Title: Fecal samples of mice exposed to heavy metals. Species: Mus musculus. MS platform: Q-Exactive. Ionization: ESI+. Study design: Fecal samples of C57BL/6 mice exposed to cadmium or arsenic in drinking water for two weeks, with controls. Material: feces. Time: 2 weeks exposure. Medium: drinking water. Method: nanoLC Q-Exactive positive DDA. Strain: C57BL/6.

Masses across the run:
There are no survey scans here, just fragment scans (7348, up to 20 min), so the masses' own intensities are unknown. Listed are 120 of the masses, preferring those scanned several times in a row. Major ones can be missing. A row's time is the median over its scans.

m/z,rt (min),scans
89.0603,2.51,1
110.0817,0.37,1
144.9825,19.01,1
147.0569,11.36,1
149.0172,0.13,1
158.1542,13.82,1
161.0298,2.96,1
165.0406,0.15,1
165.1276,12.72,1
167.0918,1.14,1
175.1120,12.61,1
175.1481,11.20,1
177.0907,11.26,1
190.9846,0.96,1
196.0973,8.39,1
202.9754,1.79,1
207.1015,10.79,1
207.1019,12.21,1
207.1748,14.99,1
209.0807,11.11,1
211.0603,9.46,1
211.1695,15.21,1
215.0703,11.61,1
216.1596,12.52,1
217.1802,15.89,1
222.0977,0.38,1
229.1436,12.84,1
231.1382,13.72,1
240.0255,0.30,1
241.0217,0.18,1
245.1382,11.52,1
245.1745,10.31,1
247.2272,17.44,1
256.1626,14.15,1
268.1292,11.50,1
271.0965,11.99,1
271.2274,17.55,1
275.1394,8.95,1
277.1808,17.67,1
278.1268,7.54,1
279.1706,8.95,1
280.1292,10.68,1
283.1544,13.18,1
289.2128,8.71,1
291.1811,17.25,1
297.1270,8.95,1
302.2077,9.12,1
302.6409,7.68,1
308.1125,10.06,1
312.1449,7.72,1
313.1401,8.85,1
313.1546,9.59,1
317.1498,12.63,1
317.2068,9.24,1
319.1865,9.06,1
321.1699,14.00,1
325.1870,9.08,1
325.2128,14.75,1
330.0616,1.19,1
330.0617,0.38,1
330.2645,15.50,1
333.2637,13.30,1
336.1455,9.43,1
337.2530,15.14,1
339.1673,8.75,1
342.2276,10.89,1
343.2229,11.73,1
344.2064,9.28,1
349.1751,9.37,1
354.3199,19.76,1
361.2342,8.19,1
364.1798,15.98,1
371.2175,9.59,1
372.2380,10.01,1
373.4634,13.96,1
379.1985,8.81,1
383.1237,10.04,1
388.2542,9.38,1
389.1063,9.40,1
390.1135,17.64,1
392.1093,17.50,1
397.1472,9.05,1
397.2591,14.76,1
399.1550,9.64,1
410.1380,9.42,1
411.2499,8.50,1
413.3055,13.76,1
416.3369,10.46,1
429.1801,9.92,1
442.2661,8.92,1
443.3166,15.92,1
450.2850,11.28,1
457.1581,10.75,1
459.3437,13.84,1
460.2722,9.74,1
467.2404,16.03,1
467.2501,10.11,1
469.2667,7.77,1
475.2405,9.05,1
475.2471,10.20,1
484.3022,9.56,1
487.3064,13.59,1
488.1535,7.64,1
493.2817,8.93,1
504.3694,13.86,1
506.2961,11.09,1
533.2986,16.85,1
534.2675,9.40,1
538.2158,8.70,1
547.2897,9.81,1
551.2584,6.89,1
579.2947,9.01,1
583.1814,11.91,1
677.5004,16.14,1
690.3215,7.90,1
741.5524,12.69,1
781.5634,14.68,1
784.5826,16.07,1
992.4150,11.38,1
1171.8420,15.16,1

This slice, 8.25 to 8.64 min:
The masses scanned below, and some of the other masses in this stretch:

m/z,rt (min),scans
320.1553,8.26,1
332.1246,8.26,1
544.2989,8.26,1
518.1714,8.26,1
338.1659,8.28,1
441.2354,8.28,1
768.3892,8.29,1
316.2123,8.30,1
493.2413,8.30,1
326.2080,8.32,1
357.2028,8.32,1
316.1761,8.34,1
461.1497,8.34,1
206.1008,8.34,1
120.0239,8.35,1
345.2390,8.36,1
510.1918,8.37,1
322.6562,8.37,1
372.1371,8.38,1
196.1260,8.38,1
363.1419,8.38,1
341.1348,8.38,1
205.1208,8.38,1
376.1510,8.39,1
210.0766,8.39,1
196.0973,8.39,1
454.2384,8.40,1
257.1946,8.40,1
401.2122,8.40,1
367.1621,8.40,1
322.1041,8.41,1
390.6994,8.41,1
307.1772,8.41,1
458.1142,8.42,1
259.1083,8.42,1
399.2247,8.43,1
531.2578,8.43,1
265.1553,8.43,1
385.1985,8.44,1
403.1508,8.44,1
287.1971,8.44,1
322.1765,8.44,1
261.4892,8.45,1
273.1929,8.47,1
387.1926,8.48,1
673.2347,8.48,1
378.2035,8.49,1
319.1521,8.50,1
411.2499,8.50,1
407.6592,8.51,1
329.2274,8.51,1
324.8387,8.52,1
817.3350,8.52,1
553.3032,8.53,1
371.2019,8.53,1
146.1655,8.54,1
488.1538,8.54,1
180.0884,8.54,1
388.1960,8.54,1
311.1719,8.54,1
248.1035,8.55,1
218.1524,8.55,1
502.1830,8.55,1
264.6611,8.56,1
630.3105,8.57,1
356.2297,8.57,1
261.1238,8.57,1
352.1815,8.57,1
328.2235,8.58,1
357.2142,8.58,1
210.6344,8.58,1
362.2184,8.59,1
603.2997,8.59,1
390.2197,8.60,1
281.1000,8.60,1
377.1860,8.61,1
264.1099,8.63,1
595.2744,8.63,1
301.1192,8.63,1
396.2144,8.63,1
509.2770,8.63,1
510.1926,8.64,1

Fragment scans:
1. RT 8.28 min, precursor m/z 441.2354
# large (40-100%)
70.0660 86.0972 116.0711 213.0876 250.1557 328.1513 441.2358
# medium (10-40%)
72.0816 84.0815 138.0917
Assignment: Assigned product ions: 213.0876 C9H13N2O4+, 70.0660 C4H8N+. Ion C20H33N4O7+, likely [M+H]+ of C20H32N4O7; structure open. Estimated probability 0.99.

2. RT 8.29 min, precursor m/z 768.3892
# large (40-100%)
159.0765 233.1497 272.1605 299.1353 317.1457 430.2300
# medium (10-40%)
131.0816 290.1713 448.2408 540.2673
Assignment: By mass alone: 159.0765 C6H11N2O3+, 131.0816 C5H11N2O2+.

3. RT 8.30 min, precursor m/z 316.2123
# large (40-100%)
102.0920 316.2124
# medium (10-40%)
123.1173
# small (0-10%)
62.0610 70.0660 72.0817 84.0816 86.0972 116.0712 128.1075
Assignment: Peaks explained: 123.1173 C9H15+, 116.0712 C5H10NO2+, 102.0920 C5H12NO+, 86.0972 C5H12N+, 84.0816 C5H10N+, 70.0660 C4H8N+. Ion C16H30NO5+, likely [M+H]+ of C16H29NO5; structure open. Estimated probability 0.96. Likely class: Fatty Acyls.
Ranked candidates for C16H29NO5 [M+H]+: COC(=O)CCC(=O)OCCN1C(C)(C)CC(O)CC1(C)C 0.10 | CC1(C)CC(OC(=O)CCCC(=O)O)CC(C)(C)N1CCO (in silico) 0.04 | COC(=O)CCC(=O)OC1CC(C)(C)N(CCO)C(C)(C)C1 (in silico) 0.04 | something else 0.82

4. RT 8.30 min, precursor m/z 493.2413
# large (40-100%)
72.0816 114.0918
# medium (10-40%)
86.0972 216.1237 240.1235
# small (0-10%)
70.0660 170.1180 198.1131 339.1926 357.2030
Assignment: By mass alone: 86.0972 C5H12N+, 72.0816 C4H10N+, 70.0660 C4H8N+.

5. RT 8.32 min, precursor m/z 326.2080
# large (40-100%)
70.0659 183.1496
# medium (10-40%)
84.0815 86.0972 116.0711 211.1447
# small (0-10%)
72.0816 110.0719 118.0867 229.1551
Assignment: Ion C16H28N3O4+, likely [M+H]+ of C16H27N3O4; structure open. Estimated probability 0.98.
Ranked candidates for C16H27N3O4 [M+H]+: Pro-Ile-Pro, CCC(C)C(NC(=O)C1CCCN1)C(=O)N1CCCC1C(=O)O 0.13 | Ile-Pro-Pro, CCC(C)C(N)C(=O)N1CCCC1C(=O)N1CCCC1C(=O)O 0.08 | something else 0.79

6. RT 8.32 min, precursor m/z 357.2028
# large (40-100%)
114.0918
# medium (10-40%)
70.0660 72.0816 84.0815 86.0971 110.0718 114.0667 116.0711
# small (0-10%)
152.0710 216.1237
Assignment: The ion is C17H29N2O6+. This ion alone may not settle the call. Estimated probability 0.94.

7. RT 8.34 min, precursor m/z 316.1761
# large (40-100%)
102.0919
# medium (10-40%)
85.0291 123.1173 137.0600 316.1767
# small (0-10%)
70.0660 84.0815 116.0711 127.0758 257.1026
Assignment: Assigned ions: 123.1173 C9H15+, 102.0919 C5H12NO+. The ion is C15H26NO6+. Estimated probability 0.99.

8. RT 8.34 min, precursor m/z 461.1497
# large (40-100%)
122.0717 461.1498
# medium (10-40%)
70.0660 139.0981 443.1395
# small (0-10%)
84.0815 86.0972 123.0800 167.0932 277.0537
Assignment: Neutral losses: H2O to 443.1395. By mass alone: 139.0981 C6H11N4+, 122.0717 C6H8N3+, 86.0972 C5H12N+, 84.0815 C5H10N+, 70.0660 C4H8N+. Formula candidates: C21H25N4O6S+, score 0.39.

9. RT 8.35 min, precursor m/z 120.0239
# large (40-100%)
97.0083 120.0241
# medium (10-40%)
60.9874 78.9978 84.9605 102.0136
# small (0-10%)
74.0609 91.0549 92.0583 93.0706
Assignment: Neutral losses: H2O to 102.0136.

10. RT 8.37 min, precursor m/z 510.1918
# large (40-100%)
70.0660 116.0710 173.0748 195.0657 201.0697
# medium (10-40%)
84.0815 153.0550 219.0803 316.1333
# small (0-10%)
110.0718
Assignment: By mass alone: 116.0710 C5H10NO2+, 84.0815 C5H10N+, 70.0660 C4H8N+.

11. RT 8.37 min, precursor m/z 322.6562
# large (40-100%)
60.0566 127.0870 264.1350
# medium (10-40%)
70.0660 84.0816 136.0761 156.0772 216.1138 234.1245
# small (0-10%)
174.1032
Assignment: By mass alone: 84.0816 C5H10N+, 70.0660 C4H8N+.

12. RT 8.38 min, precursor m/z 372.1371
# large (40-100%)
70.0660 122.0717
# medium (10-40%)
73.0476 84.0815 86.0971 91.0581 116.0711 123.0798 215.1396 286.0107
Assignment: By mass alone: 122.0717 C6H8N3+, 116.0711 C5H10NO2+, 86.0971 C5H12N+, 84.0815 C5H10N+, 70.0660 C4H8N+.

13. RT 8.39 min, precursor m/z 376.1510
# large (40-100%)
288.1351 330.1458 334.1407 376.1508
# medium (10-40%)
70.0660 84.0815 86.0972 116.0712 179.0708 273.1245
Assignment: Peaks explained: 330.1458 C17H20N3O4+, 288.1351 C15H18N3O3+. Ion C18H22N3O6+, likely [M+H]+ of C18H21N3O6; structure open. Estimated probability 0.85. Likely class: Carboxylic acids and derivatives.

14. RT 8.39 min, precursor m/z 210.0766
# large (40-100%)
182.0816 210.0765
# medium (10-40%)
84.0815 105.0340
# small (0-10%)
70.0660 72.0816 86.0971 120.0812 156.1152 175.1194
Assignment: Assigned ions: 182.0816 C9H12NO3+, 105.0340 C7H5O+. Ion C10H12NO4+, likely [M+H]+ of C10H11NO4; structure open. Estimated probability 0.74.

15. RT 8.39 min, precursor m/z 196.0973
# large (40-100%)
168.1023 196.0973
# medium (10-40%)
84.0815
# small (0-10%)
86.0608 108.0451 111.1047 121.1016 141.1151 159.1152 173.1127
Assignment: Assigned ions: 168.1023 C9H14NO2+, 108.0451 C6H6NO+, 86.0608 C4H8NO+, 84.0815 C5H10N+. Ion C10H14NO3+, likely [M+H]+ of C10H13NO3; structure open. Estimated probability 0.82.

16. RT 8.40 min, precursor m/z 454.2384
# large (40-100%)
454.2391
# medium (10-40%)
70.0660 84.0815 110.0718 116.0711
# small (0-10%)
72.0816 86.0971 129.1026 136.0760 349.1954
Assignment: Formula candidates: C22H36N3O5S+, score 0.69. Top candidate: [M+H]+ of C22H35N3O5S. Assuming C22H36N3O5S+: fragment formulas: 136.0760 C8H10NO+, 116.0711 C5H10NO2+, 110.0718 C5H8N3+, 86.0971 C5H12N+, 84.0815 C5H10N+, 70.0660 C4H8N+.

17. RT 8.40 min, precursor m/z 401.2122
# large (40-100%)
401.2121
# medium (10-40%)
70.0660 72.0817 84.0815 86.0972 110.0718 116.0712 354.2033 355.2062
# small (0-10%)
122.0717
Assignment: Neutral losses: CH2O2 to 355.2062. By mass alone: 116.0712 C5H10NO2+, 86.0972 C5H12N+, 84.0815 C5H10N+, 72.0817 C4H10N+, 70.0660 C4H8N+.

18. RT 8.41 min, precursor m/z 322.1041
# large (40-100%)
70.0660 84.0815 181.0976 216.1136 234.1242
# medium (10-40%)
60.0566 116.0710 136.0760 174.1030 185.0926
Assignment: Formula candidates: C14H16N3O6+, score 0.84. Top candidate: [M+H]+ of C14H15N3O6. Assuming C14H16N3O6+: peaks explained: 234.1242 C12H16N3O2+, 216.1136 C12H14N3O+, 181.0976 C9H13N2O2+, 136.0760 C8H10NO+, 84.0815 C5H10N+, 70.0660 C4H8N+.

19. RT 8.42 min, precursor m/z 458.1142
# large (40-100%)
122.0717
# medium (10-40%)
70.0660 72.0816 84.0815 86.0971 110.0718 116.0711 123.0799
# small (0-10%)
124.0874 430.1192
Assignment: By mass alone: 122.0717 C6H8N3+, 116.0711 C5H10NO2+, 86.0971 C5H12N+, 84.0815 C5H10N+, 70.0660 C4H8N+. Formula candidates: C28H16N3O4+, score 0.15; C20H20N5O6S+, score 0.14.

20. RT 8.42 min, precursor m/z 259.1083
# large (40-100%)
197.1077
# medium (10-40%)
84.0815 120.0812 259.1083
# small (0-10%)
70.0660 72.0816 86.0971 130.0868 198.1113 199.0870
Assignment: Assigned product ions: 199.0870 C12H11N2O+, 197.1077 C13H13N2+, 120.0812 C8H10N+, 84.0815 C5H10N+, 70.0660 C4H8N+. Tentative composition C14H15N2O3+. Estimated probability 0.83.

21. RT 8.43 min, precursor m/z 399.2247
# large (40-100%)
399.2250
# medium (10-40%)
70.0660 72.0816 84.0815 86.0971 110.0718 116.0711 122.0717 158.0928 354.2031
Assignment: Neutral losses: CH3NO to 354.2031. Fragment formulas: 116.0711 C5H10NO2+, 84.0815 C5H10N+, 70.0660 C4H8N+. Ion C18H31N4O6+, likely [M+H]+ of C18H30N4O6; structure open. Estimated probability 0.76.

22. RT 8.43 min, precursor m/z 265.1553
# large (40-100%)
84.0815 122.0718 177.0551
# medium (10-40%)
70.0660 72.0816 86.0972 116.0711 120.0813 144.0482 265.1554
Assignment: Peaks explained: 177.0551 C10H9O3+, 120.0813 C8H10N+, 116.0711 C5H10NO2+, 84.0815 C5H10N+, 72.0816 C4H10N+, 70.0660 C4H8N+. Tentatively Feruloylputrescine, COc1cc(C=CC(=O)NCCCCN)ccc1O (C14H20N2O3, [M+H]+). Estimated probability 0.64. Likely class: Cinnamic acids and derivatives.
Ranked candidates for C14H20N2O3 [M+H]+: Feruloylputrescine, COc1cc(C=CC(=O)NCCCCN)ccc1O 0.64 | COc1ccc(C=CC(=O)NCCCCN)cc1O 0.07 | something else 0.29

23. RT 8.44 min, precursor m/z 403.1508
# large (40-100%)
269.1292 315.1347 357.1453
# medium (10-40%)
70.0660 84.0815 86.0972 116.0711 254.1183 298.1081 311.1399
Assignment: Ion C20H23N2O7+, likely [M+H]+ of C20H22N2O7; structure open. Estimated probability 0.94. Likely class: Carboxylic acids and derivatives.

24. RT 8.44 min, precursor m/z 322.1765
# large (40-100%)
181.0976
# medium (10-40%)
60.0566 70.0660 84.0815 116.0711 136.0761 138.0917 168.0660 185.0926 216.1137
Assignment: Assigned product ions: 185.0926 C8H13N2O3+, 181.0976 C9H13N2O2+, 84.0815 C5H10N+, 70.0660 C4H8N+. Tentative composition C16H24N3O4+. Estimated probability 0.59.

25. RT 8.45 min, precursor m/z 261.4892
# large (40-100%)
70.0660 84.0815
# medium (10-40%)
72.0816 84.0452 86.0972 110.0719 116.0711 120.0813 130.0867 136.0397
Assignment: No confident match or formula.

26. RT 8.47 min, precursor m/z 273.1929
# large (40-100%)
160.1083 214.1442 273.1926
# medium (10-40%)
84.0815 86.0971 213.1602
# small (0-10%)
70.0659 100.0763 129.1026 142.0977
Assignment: Fragment formulas: 214.1442 C11H20NO3+, 160.1083 C6H14N3O2+, 84.0815 C5H10N+. Ion C12H25N4O3+, likely [M+H]+ of C12H24N4O3; structure open. Estimated probability 0.93. Likely class: Carboxylic acids and derivatives.
Ranked candidates for C12H24N4O3 [M+H]+: CCC(C)C(NC(=O)CCCCNC(=N)N)C(=O)O (in silico) 0.18 | CC(C)CC(NC(=O)CCCCNC(=N)N)C(=O)O (in silico) 0.04 | something else 0.78

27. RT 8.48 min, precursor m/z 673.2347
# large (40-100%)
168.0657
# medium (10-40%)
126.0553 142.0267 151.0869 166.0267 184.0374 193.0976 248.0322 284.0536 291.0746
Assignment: Formula candidates: C24H42N4O16P+, score 0.12.

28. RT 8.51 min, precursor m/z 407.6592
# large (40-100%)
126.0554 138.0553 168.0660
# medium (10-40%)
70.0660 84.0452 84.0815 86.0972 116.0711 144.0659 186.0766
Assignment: By mass alone: 144.0659 C6H10NO3+, 116.0711 C5H10NO2+, 84.0815 C5H10N+, 84.0452 C4H6NO+, 70.0660 C4H8N+.

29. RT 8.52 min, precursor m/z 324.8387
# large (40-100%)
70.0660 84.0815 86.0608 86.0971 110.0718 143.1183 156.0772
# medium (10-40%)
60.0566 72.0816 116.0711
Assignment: By mass alone: 116.0711 C5H10NO2+, 86.0971 C5H12N+, 86.0608 C4H8NO+, 84.0815 C5H10N+, 70.0660 C4H8N+.

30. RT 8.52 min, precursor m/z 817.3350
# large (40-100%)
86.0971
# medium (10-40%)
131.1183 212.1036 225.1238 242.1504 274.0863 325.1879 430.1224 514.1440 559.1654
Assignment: By mass alone: 86.0971 C5H12N+.

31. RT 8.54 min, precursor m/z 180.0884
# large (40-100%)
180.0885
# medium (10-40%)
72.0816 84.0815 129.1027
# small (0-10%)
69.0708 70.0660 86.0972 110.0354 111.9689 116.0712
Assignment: Tentative composition C7H10N5O+. The call may need more than this one scan.

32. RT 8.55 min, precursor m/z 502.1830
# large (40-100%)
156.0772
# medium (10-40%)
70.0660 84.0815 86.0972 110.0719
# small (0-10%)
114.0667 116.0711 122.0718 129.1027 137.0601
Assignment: By mass alone: 156.0772 C6H10N3O2+, 116.0711 C5H10NO2+, 86.0972 C5H12N+, 84.0815 C5H10N+, 70.0660 C4H8N+.

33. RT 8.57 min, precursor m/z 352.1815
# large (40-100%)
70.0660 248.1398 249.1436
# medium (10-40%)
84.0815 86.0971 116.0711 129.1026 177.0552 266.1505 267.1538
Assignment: By mass alone: 116.0711 C5H10NO2+, 86.0971 C5H12N+, 84.0815 C5H10N+, 70.0660 C4H8N+.

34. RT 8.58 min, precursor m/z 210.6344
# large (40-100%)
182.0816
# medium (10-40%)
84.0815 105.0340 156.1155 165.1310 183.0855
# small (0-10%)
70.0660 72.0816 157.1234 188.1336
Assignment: Not annotated.

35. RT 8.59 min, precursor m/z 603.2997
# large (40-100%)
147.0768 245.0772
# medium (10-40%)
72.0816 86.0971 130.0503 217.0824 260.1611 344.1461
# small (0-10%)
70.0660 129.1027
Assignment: Ion C25H43N6O11+, likely [M+H]+ of C25H42N6O11; structure open. Estimated probability 0.91. Likely class: Polypeptides. This scan alone may not settle the call.

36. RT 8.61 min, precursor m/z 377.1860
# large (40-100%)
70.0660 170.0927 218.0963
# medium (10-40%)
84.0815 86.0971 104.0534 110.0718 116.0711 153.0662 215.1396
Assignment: Fragment formulas: 218.0963 C8H16N3O2S+, 170.0927 C7H12N3O2+, 104.0534 C4H10NS+, 86.0971 C5H12N+, 84.0815 C5H10N+, 70.0660 C4H8N+. Ion C15H29N4O5S+, likely [M+H]+ of C15H28N4O5S; structure open. Estimated probability 0.90.

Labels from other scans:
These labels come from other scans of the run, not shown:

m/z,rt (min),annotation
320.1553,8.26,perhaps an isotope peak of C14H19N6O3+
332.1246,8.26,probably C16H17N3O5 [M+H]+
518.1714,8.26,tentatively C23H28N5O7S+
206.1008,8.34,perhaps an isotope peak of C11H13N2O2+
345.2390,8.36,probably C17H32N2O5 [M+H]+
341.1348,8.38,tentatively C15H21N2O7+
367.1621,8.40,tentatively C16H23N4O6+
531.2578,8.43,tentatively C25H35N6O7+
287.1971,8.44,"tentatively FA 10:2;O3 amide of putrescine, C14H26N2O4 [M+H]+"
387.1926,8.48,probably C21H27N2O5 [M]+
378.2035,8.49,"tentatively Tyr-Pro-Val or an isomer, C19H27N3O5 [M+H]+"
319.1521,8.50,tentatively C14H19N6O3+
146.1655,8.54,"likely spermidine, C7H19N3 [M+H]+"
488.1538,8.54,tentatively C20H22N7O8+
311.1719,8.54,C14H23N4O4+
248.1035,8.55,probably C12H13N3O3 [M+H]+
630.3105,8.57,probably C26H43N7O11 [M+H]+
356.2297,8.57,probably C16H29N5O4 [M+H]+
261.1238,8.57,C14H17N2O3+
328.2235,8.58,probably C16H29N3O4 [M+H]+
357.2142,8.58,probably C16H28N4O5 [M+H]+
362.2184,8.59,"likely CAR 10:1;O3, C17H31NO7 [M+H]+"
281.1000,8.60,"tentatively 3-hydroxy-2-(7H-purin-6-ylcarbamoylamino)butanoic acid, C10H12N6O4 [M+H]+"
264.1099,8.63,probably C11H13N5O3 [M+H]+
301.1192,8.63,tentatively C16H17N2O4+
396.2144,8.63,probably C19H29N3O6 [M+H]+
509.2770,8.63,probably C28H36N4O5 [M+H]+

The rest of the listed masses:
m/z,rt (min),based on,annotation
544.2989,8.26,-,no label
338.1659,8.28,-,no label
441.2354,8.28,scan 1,probably C20H32N4O7 [M+H]+
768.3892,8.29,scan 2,no label
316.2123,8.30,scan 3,probably C16H29NO5 [M+H]+
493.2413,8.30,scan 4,no label
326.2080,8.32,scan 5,probably C16H27N3O4 [M+H]+
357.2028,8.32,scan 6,probably C17H29N2O6+
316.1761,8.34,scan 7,C15H26NO6+
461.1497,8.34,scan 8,no label
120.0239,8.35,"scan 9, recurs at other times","no label (perhaps background, or a peak's tail)"
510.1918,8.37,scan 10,no label
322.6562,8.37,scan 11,no label
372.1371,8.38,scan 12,no label
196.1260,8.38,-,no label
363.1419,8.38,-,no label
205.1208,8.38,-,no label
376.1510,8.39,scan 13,probably C18H21N3O6 [M+H]+
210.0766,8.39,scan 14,probably C10H11NO4 [M+H]+
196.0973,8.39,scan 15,probably C10H13NO3 [M+H]+
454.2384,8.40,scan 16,no label
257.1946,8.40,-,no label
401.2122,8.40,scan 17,no label
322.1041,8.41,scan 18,no label
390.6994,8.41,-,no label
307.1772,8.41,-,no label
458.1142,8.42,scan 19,no label
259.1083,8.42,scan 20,tentatively C14H15N2O3+
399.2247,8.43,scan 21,probably C18H30N4O6 [M+H]+
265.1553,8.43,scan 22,"tentatively Feruloylputrescine, C14H20N2O3 [M+H]+"
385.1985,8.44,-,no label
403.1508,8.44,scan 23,probably C20H22N2O7 [M+H]+
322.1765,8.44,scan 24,tentatively C16H24N3O4+
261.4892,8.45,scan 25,no label
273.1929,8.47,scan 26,probably C12H24N4O3 [M+H]+
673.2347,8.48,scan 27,no label
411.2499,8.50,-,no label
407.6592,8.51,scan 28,no label
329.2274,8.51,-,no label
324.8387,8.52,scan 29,no label
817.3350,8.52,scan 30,no label
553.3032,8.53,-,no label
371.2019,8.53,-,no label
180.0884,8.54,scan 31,tentatively C7H10N5O+
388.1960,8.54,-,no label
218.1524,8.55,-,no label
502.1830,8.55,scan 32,no label
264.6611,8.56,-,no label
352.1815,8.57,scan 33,no label
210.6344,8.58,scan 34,no label
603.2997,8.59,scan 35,probably C25H42N6O11 [M+H]+
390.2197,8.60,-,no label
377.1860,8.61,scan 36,probably C15H28N4O5S [M+H]+
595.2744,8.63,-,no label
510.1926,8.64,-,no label